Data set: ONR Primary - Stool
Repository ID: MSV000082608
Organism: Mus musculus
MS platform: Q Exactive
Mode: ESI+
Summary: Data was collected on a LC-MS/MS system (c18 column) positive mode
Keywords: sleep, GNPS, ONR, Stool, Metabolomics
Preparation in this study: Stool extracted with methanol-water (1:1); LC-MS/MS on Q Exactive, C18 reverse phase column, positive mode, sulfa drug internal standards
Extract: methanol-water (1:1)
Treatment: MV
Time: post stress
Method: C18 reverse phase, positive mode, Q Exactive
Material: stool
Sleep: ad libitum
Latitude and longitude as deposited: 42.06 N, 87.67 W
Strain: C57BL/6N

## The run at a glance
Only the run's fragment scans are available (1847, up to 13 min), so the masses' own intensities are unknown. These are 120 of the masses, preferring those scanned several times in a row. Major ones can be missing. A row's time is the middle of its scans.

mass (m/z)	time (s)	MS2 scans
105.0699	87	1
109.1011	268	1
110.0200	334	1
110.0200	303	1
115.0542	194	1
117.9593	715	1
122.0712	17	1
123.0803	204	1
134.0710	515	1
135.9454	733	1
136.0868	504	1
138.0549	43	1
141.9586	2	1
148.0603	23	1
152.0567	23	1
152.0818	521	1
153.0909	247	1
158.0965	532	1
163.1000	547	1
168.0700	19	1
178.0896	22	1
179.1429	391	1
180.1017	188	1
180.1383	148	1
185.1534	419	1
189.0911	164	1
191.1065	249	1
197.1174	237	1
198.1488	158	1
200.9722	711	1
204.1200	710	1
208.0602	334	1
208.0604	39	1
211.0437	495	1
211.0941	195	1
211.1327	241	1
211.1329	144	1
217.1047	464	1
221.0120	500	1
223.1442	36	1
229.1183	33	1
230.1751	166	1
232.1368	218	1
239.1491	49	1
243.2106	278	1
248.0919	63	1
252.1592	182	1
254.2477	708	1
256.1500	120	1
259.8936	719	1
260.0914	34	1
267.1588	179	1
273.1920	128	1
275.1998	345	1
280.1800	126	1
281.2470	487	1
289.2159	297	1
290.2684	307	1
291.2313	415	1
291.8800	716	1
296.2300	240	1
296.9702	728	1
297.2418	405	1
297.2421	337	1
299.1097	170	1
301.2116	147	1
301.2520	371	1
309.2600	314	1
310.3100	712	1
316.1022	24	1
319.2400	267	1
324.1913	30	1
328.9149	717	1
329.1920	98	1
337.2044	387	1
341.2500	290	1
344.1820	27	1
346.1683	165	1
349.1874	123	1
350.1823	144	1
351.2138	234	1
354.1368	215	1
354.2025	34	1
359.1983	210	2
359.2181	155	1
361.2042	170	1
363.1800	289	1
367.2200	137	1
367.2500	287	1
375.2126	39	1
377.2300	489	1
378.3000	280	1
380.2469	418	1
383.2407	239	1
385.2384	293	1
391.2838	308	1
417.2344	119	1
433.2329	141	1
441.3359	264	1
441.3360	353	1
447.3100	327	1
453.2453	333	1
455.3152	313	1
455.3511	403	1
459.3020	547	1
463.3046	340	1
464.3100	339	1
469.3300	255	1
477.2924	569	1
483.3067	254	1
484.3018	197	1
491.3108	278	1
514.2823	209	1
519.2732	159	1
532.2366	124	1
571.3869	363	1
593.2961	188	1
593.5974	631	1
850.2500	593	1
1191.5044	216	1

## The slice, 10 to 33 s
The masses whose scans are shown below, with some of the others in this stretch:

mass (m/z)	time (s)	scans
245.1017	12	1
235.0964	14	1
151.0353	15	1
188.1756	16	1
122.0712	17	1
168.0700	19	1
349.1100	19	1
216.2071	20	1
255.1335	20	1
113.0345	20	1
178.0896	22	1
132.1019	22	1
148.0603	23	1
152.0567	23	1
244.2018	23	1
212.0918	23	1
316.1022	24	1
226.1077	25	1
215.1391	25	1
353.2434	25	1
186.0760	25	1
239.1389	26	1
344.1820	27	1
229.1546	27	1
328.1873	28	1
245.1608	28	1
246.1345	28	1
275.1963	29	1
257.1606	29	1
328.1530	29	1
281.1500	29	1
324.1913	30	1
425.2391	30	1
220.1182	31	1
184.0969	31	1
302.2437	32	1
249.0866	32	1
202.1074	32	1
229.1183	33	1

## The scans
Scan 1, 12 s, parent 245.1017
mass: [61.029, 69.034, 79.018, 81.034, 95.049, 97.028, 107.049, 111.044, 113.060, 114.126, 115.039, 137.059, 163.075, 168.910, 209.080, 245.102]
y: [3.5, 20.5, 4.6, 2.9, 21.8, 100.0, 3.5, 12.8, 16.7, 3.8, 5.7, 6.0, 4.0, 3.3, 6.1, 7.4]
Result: Ion formula C11H17O6+; adduct and structure open.
Fragment ions: 69.034: C4H5O+ | 79.018: C5H3O+ | 95.049: C6H7O+ | 97.028: C5H5O2+ | 111.044: C6H7O2+ | 113.060: C6H9O2+ | 115.039: C5H7O3+ | 137.059: C8H9O2+ | 209.080: C11H13O4+ | 245.102: C11H17O6+ (precursor)

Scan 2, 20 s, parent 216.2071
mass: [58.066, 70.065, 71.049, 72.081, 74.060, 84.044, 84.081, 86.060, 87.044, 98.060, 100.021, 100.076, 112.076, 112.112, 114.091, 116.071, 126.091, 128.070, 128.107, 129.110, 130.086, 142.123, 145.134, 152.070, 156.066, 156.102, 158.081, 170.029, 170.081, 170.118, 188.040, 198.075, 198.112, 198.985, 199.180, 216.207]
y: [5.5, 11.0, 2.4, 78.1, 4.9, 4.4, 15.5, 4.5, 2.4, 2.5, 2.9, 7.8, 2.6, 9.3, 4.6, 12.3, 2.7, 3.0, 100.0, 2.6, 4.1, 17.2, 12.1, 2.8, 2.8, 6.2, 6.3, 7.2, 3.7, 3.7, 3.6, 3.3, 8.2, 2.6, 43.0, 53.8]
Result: Ion C11H26N3O+, likely [M+H]+ of C11H25N3O; structure open. Likely class: Carboximidic acids and derivatives.
Fragment ions: 58.066: C3H8N+ | 70.065: C4H8N+ | 72.081: C4H10N+ | 74.060: C3H8NO+ | 84.044: C4H6NO+ | 84.081: C5H10N+ | 86.060: C4H8NO+ | 100.076: C5H10NO+ | 112.112: C7H14N+ | 114.091: C6H12NO+ | 128.107: C7H14NO+ | 142.123: C8H16NO+ | 145.134: C7H17N2O+ | 199.180: C11H23N2O+ | 216.207: C11H26N3O+ (precursor)

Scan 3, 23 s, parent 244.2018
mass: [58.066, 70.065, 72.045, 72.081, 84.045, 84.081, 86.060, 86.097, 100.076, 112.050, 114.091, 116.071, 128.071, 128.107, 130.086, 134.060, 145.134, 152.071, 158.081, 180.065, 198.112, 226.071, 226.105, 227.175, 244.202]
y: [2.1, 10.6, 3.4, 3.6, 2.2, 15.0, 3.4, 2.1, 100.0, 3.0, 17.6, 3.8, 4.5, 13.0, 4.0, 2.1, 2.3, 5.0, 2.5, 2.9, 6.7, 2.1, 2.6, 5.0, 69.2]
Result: Ion formula C12H26N3O2+; adduct and structure open.
Fragment ions: 70.065: C4H8N+ | 84.081: C5H10N+ | 100.076: C5H10NO+ | 114.091: C6H12NO+ | 128.071: C6H10NO2+ | 128.107: C7H14NO+ | 130.086: C6H12NO2+ | 227.175: C12H23N2O2+ | 244.202: C12H26N3O2+ (precursor)

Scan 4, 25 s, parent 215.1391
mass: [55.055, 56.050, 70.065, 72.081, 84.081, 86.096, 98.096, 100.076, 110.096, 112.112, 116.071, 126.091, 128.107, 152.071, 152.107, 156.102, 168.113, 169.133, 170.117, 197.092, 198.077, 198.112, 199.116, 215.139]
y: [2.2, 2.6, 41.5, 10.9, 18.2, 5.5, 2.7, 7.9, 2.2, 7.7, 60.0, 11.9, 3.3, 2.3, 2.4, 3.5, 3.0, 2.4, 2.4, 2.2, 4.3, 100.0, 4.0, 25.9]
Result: Ion C10H19N2O3+, likely [M+H]+ of C10H18N2O3; structure open. Likely class: Carboxylic acids and derivatives.
Candidates for C10H18N2O3 [M+H]+, with the chance of each: 1-(5-aminopentanoyl)pyrrolidine-2-carboxylic acid, NCCCCC(=O)N1CCCC1C(=O)O (in silico), p=0.19 | none of these, p=0.81
Fragment ions: 70.065: C4H8N+ | 72.081: C4H10N+ | 84.081: C5H10N+ | 86.096: C5H12N+ | 100.076: C5H10NO+ | 112.112: C7H14N+ | 116.071: C5H10NO2+ | 126.091: C7H12NO+ | 198.112: C10H16NO3+ | 215.139: C10H19N2O3+ (precursor)

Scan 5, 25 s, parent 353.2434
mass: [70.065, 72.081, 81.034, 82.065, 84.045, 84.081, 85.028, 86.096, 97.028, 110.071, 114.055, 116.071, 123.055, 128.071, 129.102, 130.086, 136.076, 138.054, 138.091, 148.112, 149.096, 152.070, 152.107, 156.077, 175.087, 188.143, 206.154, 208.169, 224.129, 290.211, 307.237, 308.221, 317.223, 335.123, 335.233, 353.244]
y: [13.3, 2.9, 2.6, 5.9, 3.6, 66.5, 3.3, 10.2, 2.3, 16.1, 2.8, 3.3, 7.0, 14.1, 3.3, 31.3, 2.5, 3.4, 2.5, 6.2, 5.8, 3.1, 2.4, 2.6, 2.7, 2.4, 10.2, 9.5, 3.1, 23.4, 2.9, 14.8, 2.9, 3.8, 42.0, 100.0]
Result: Ion C19H33N2O4+, likely [M+H]+ of C19H32N2O4; structure open.
Fragment ions: 70.065: C4H8N+ | 72.081: C4H10N+ | 82.065: C5H8N+ | 84.045: C4H6NO+ | 84.081: C5H10N+ | 85.028: C4H5O2+ | 86.096: C5H12N+ | 114.055: C5H8NO2+ | 116.071: C5H10NO2+ | 123.055: C6H7N2O+ | 128.071: C6H10NO2+ | 129.102: C6H13N2O+ | 130.086: C6H12NO2+ | 138.054: C7H8NO2+ | 148.112: C10H14N+ | 149.096: C10H13O+ | 152.070: C8H10NO2+ | 175.087: C10H11N2O+ | 206.154: C13H20NO+ | 208.169: C13H22NO+ | 224.129: C12H18NO3+ | 290.211: C18H28NO2+ | 307.237: C18H31N2O2+ | 317.223: C19H29N2O2+ | 335.233: C19H31N2O3+ | 353.244: C19H33N2O4+ (precursor)

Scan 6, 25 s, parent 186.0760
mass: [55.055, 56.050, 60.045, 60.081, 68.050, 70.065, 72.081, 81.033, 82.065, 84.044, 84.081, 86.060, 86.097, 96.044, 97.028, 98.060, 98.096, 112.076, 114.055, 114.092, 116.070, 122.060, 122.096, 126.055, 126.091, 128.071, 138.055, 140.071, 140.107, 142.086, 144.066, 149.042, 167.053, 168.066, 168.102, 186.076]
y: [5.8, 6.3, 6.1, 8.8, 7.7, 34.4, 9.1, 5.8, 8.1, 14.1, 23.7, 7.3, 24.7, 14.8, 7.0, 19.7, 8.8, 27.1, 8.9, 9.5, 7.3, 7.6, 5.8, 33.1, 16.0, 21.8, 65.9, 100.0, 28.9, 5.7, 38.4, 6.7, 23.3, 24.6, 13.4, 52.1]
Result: Ion formula C8H12NO4+; adduct and structure open.
Candidates, with the chance of each: N-acetylglucosamine, CC(=O)NC1C(O)OC(CO)C(O)C1O as [M+H-2H2O]+, p=0.27 | CC(=O)NC1=CC(O)C(CO)OC1O as [M+H-H2O]+, p=0.07 | CC(=O)NC1C2OCC(O2)C(O)C1O as [M+H-H2O]+, p=0.06 | N-Acetyl-D-Mannosamine, CC(=O)NC(C=O)C(O)C(O)C(O)CO as [M+H-2H2O]+, p=0.05 | CC(=O)NC1C(O)OC2COC1C2O as [M+H-H2O]+, p=0.03 | none of these, p=0.52
Fragment ions: 55.055: C4H7+ | 56.050: C3H6N+ | 60.045: C2H6NO+ | 68.050: C4H6N+ | 70.065: C4H8N+ | 72.081: C4H10N+ | 81.033: C5H5O+ | 82.065: C5H8N+ | 84.044: C4H6NO+ | 84.081: C5H10N+ | 86.060: C4H8NO+ | 86.097: C5H12N+ | 96.044: C5H6NO+ | 97.028: C5H5O2+ | 98.060: C5H8NO+ | 98.096: C6H12N+ | 112.076: C6H10NO+ | 114.055: C5H8NO2+ | 114.092: C6H12NO+ | 116.070: C5H10NO2+ | 122.060: C7H8NO+ | 126.055: C6H8NO2+ | 128.071: C6H10NO2+ | 138.055: C7H8NO2+ | 140.071: C7H10NO2+ | 142.086: C7H12NO2+ | 144.066: C6H10NO3+ | 168.066: C8H10NO3+ | 186.076: C8H12NO4+ (precursor)

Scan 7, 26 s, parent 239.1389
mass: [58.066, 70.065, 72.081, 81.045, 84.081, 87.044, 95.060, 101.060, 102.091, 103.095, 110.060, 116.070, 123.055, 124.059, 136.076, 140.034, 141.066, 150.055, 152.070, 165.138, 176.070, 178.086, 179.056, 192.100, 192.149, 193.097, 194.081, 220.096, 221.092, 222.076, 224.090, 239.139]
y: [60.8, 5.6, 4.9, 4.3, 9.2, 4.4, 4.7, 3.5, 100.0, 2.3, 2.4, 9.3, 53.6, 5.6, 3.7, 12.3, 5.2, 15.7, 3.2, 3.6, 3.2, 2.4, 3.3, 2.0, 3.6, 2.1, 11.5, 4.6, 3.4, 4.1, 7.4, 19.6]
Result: Ion C12H19N2O3+, likely [M+H]+ of C12H18N2O3; structure open.
Fragment ions: 58.066: C3H8N+ | 70.065: C4H8N+ | 72.081: C4H10N+ | 81.045: C4H5N2+ | 84.081: C5H10N+ | 87.044: C4H7O2+ | 95.060: C5H7N2+ | 102.091: C5H12NO+ | 116.070: C5H10NO2+ | 123.055: C6H7N2O+ | 140.034: C6H6NO3+ | 141.066: C6H9N2O2+ | 150.055: C8H8NO2+ | 194.081: C10H12NO3+ | 239.139: C12H19N2O3+ (precursor)

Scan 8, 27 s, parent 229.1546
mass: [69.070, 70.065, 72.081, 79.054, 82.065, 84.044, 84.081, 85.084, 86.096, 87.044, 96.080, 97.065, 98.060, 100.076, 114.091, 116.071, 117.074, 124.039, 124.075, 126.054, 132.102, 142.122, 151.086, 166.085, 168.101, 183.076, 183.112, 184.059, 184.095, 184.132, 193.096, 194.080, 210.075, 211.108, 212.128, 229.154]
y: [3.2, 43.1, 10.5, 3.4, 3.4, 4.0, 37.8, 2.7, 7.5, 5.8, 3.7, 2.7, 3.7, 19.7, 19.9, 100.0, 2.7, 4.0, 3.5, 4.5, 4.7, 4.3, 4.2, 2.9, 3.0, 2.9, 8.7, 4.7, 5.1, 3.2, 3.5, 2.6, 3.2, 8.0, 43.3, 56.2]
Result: Ion C11H21N2O3+, likely [M+H]+ of C11H20N2O3; structure open. Likely class: Carboxylic acids and derivatives.
Candidates for C11H20N2O3 [M+H]+, with the chance of each: 1-(6-aminohexanoyl)pyrrolidine-2-carboxylic acid, NCCCCCC(=O)N1CCCC1C(=O)O (in silico), p=0.19 | none of these, p=0.81
Fragment ions: 70.065: C4H8N+ | 72.081: C4H10N+ | 84.044: C4H6NO+ | 84.081: C5H10N+ | 86.096: C5H12N+ | 87.044: C4H7O2+ | 100.076: C5H10NO+ | 114.091: C6H12NO+ | 116.071: C5H10NO2+ | 124.039: C6H6NO2+ | 126.054: C6H8NO2+ | 132.102: C6H14NO2+ | 142.122: C8H16NO+ | 151.086: C8H11N2O+ | 183.112: C9H15N2O2+ | 212.128: C11H18NO3+ | 229.154: C11H21N2O3+ (precursor)

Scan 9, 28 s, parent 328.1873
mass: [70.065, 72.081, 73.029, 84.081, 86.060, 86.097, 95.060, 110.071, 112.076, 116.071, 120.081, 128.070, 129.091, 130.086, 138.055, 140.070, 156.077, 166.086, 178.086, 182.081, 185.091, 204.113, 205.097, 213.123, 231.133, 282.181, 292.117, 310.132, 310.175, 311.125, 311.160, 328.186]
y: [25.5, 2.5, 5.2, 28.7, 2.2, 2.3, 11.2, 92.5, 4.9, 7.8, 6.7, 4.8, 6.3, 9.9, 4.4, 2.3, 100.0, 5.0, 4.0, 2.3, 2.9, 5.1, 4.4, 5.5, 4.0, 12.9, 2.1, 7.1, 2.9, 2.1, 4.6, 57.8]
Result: Tentative composition C15H26N3O5+.
Fragment ions: 70.065: C4H8N+ | 73.029: C3H5O2+ | 84.081: C5H10N+ | 95.060: C5H7N2+ | 110.071: C5H8N3+ | 116.071: C5H10NO2+ | 120.081: C8H10N+ | 128.070: C6H10NO2+ | 129.091: C7H13O2+ | 130.086: C6H12NO2+ | 138.055: C7H8NO2+ | 156.077: C6H10N3O2+ | 166.086: C9H12NO2+ | 213.123: C10H17N2O3+ | 282.181: C14H24N3O3+ | 311.160: C15H23N2O5+ | 328.186: C15H26N3O5+ (precursor)

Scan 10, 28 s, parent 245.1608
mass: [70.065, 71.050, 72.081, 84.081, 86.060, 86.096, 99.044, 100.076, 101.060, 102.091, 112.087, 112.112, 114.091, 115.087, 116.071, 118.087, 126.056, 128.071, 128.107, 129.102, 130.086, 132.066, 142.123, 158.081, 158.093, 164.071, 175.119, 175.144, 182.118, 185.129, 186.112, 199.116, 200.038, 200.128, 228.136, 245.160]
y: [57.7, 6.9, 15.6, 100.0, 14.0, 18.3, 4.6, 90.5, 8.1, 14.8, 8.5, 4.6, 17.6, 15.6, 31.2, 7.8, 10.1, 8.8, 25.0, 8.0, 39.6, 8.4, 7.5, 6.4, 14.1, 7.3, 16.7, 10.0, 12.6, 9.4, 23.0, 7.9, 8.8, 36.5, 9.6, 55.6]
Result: Ion C10H21N4O3+, likely [M+H]+ of C10H20N4O3; structure open. Likely class: Carboxylic acids and derivatives.
Fragment ions: 70.065: C4H8N+ | 71.050: C4H7O+ | 72.081: C4H10N+ | 84.081: C5H10N+ | 86.060: C4H8NO+ | 86.096: C5H12N+ | 99.044: C5H7O2+ | 100.076: C5H10NO+ | 101.060: C5H9O2+ | 102.091: C5H12NO+ | 112.087: C5H10N3+ | 112.112: C7H14N+ | 114.091: C6H12NO+ | 115.087: C5H11N2O+ | 116.071: C5H10NO2+ | 118.087: C5H12NO2+ | 126.056: C6H8NO2+ | 128.071: C6H10NO2+ | 128.107: C7H14NO+ | 129.102: C6H13N2O+ | 130.086: C6H12NO2+ | 132.066: C5H10NO3+ | 142.123: C8H16NO+ | 158.081: C7H12NO3+ | 158.093: C6H12N3O2+ | 175.119: C6H15N4O2+ | 175.144: C8H19N2O2+ | 185.129: C9H17N2O2+ | 186.112: C9H16NO3+ | 245.160: C10H21N4O3+ (precursor)

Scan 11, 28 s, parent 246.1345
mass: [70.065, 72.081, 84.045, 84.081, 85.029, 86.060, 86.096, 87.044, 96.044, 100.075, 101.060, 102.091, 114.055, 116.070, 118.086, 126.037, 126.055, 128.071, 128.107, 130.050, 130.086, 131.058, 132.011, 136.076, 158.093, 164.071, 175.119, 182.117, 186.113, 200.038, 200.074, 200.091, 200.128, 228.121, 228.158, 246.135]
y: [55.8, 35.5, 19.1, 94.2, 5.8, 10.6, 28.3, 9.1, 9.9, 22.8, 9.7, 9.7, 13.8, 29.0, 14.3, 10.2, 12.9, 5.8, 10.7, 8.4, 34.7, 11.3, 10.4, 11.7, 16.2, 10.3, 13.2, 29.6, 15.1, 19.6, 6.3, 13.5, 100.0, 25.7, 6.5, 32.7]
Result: Ion C11H20NO5+, likely [M+H]+ of C11H19NO5; structure open. Likely class: Carboxylic acids and derivatives.
Fragment ions: 70.065: C4H8N+ | 72.081: C4H10N+ | 84.045: C4H6NO+ | 84.081: C5H10N+ | 85.029: C4H5O2+ | 86.060: C4H8NO+ | 86.096: C5H12N+ | 87.044: C4H7O2+ | 96.044: C5H6NO+ | 100.075: C5H10NO+ | 101.060: C5H9O2+ | 102.091: C5H12NO+ | 114.055: C5H8NO2+ | 116.070: C5H10NO2+ | 118.086: C5H12NO2+ | 126.055: C6H8NO2+ | 128.071: C6H10NO2+ | 128.107: C7H14NO+ | 130.050: C5H8NO3+ | 130.086: C6H12NO2+ | 136.076: C8H10NO+ | 164.071: C9H10NO2+ | 182.117: C10H16NO2+ | 186.113: C9H16NO3+ | 200.091: C9H14NO4+ | 200.128: C10H18NO3+ | 246.135: C11H20NO5+ (precursor)

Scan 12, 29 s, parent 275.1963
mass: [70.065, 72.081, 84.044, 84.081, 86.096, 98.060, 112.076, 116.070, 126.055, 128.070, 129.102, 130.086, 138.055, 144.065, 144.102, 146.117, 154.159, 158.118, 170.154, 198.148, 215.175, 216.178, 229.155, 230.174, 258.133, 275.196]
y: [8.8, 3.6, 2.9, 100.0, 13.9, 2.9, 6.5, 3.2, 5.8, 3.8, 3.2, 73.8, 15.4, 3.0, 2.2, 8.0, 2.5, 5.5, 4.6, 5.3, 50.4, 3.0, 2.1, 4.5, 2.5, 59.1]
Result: Ion C13H27N2O4+, likely [M+H]+ of C13H26N2O4; structure open. Likely class: Carboxylic acids and derivatives.
Fragment ions: 70.065: C4H8N+ | 84.081: C5H10N+ | 86.096: C5H12N+ | 112.076: C6H10NO+ | 126.055: C6H8NO2+ | 130.086: C6H12NO2+ | 138.055: C7H8NO2+ | 146.117: C7H16NO2+ | 158.118: C8H16NO2+ | 170.154: C10H20NO+ | 198.148: C11H20NO2+ | 215.175: C11H23N2O2+ | 230.174: C12H24NO3+ | 275.196: C13H27N2O4+ (precursor)

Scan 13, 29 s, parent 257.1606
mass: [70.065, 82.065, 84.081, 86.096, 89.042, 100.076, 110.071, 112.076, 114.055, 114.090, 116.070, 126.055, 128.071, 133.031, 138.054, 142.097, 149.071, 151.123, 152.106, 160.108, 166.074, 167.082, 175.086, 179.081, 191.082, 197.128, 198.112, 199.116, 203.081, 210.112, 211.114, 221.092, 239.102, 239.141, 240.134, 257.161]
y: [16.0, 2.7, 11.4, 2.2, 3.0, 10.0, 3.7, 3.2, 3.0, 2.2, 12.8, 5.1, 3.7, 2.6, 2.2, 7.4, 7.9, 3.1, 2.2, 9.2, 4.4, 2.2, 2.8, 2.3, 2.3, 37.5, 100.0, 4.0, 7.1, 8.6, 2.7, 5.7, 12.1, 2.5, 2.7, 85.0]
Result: Ion C11H21N4O3+, likely [M+H]+ of C11H20N4O3; structure open. Likely class: Carboxylic acids and derivatives.
Candidates for C11H20N4O3 [M+H]+, with the chance of each: N=C(N)NCCCCC(=O)N1CCCC1C(=O)O (in silico), p=0.20 | none of these, p=0.80
Fragment ions: 70.065: C4H8N+ | 84.081: C5H10N+ | 100.076: C5H10NO+ | 116.070: C5H10NO2+ | 126.055: C6H8NO2+ | 142.097: C6H12N3O+ | 149.071: C8H9N2O+ | 160.108: C6H14N3O2+ | 197.128: C10H17N2O2+ | 198.112: C10H16NO3+ | 257.161: C11H21N4O3+ (precursor)

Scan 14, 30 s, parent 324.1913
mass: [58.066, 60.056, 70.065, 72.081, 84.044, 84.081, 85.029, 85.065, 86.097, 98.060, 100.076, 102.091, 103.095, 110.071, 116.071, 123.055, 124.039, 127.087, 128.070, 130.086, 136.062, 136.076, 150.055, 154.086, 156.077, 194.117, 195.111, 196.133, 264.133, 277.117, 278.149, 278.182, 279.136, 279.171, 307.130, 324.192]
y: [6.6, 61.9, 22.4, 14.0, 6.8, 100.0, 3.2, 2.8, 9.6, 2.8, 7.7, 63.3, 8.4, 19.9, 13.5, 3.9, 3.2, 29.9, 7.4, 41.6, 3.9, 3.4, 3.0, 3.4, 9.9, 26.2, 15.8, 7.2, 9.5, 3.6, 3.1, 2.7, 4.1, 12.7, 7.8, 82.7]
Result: Tentative composition C16H26N3O4+.
Fragment ions: 58.066: C3H8N+ | 70.065: C4H8N+ | 72.081: C4H10N+ | 84.044: C4H6NO+ | 84.081: C5H10N+ | 86.097: C5H12N+ | 100.076: C5H10NO+ | 102.091: C5H12NO+ | 110.071: C5H8N3+ | 116.071: C5H10NO2+ | 127.087: C6H11N2O+ | 128.070: C6H10NO2+ | 130.086: C6H12NO2+ | 156.077: C6H10N3O2+ | 194.117: C11H16NO2+ | 196.133: C11H18NO2+ | 264.133: C13H18N3O3+ | 279.171: C15H23N2O3+ | 324.192: C16H26N3O4+ (precursor)

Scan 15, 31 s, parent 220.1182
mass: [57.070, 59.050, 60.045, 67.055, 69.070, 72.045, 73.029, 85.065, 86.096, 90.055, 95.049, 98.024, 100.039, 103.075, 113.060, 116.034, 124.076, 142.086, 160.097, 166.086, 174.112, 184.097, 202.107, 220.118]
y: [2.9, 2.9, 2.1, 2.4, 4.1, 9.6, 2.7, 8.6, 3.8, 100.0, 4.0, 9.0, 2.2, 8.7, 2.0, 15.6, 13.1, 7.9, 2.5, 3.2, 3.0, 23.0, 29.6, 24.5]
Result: pantothenic acid, C9H17NO5, [M+H]+, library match (level 2). SMILES CC(C)(CO)C(O)C(=O)NCCC(=O)O. Belongs to Organic oxygen compounds > Organooxygen compounds.
Fragment ions: 57.070: C4H9+ | 59.050: C3H7O+ | 67.055: C5H7+ | 69.070: C5H9+ | 72.045: C3H6NO+ | 73.029: C3H5O2+ | 85.065: C5H9O+ | 86.096: C5H12N+ | 90.055: C3H8NO2+ | 95.049: C6H7O+ | 98.024: C4H4NO2+ | 100.039: C4H6NO2+ | 103.075: C5H11O2+ | 113.060: C6H9O2+ | 116.034: C4H6NO3+ | 124.076: C7H10NO+ | 142.086: C7H12NO2+ | 160.097: C7H14NO3+ | 166.086: C9H12NO2+ | 174.112: C8H16NO3+ | 184.097: C9H14NO3+ | 202.107: C9H16NO4+ | 220.118: C9H18NO5+ (precursor)

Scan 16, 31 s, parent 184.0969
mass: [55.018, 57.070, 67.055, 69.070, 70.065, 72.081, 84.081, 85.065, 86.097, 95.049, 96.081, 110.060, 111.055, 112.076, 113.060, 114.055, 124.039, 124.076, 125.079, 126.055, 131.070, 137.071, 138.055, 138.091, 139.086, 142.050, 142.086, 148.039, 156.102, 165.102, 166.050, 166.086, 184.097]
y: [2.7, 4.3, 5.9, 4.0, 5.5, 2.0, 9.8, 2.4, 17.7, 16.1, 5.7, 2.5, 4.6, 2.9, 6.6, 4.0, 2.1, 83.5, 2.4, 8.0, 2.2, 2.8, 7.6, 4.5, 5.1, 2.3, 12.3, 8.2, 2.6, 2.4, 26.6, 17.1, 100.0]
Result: Comes out with scan 15, and the two masses fit one molecule, C9H17NO5, as [M+H]+ there and [M+H-2H2O]+ here. So this ion is probably C9H14NO3+.
Fragment ions: 57.070: C4H9+ | 67.055: C5H7+ | 69.070: C5H9+ | 70.065: C4H8N+ | 84.081: C5H10N+ | 86.097: C5H12N+ | 95.049: C6H7O+ | 96.081: C6H10N+ | 113.060: C6H9O2+ | 114.055: C5H8NO2+ | 124.076: C7H10NO+ | 126.055: C6H8NO2+ | 138.055: C7H8NO2+ | 138.091: C8H12NO+ | 142.086: C7H12NO2+ | 166.086: C9H12NO2+ | 184.097: C9H14NO3+ (precursor)

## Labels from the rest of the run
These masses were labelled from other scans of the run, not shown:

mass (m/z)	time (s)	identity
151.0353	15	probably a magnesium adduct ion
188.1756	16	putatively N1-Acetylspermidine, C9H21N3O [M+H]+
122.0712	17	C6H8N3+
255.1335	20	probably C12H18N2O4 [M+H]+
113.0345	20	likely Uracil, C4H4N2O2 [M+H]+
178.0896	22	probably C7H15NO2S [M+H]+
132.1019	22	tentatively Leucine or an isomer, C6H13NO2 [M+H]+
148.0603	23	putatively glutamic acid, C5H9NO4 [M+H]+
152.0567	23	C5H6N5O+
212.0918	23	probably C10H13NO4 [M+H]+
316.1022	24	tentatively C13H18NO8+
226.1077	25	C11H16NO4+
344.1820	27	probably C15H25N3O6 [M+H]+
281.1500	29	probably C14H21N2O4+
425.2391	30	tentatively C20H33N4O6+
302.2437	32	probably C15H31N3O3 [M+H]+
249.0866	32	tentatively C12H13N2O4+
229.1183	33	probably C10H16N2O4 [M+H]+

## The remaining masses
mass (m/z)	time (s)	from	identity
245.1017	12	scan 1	C11H17O6+
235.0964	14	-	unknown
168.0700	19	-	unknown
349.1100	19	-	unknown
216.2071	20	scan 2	probably C11H25N3O [M+H]+
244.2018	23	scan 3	C12H26N3O2+
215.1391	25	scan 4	probably C10H18N2O3 [M+H]+
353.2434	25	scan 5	probably C19H32N2O4 [M+H]+
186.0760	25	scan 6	C8H12NO4+
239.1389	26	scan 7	probably C12H18N2O3 [M+H]+
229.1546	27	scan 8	probably C11H20N2O3 [M+H]+
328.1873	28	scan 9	tentatively C15H26N3O5+
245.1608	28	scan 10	probably C10H20N4O3 [M+H]+
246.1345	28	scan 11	probably C11H19NO5 [M+H]+
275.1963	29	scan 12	probably C13H26N2O4 [M+H]+
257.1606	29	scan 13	probably C11H20N4O3 [M+H]+
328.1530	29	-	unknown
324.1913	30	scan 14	tentatively C16H26N3O4+
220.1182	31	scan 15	putatively pantothenic acid, C9H17NO5 [M+H]+
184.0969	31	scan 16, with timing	probably [M+H-2H2O]+ of the molecule that gives 220.1182 (putatively pantothenic acid)
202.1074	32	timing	probably [M+H-H2O]+ of the molecule that gives 220.1182 (putatively pantothenic acid)

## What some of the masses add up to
- At 31 s, 3 masses probably come from one molecule, putatively pantothenic acid (C9H17NO5): 220.1182 [M+H]+, 202.1074 [M+H-H2O]+ and 184.0969 [M+H-2H2O]+.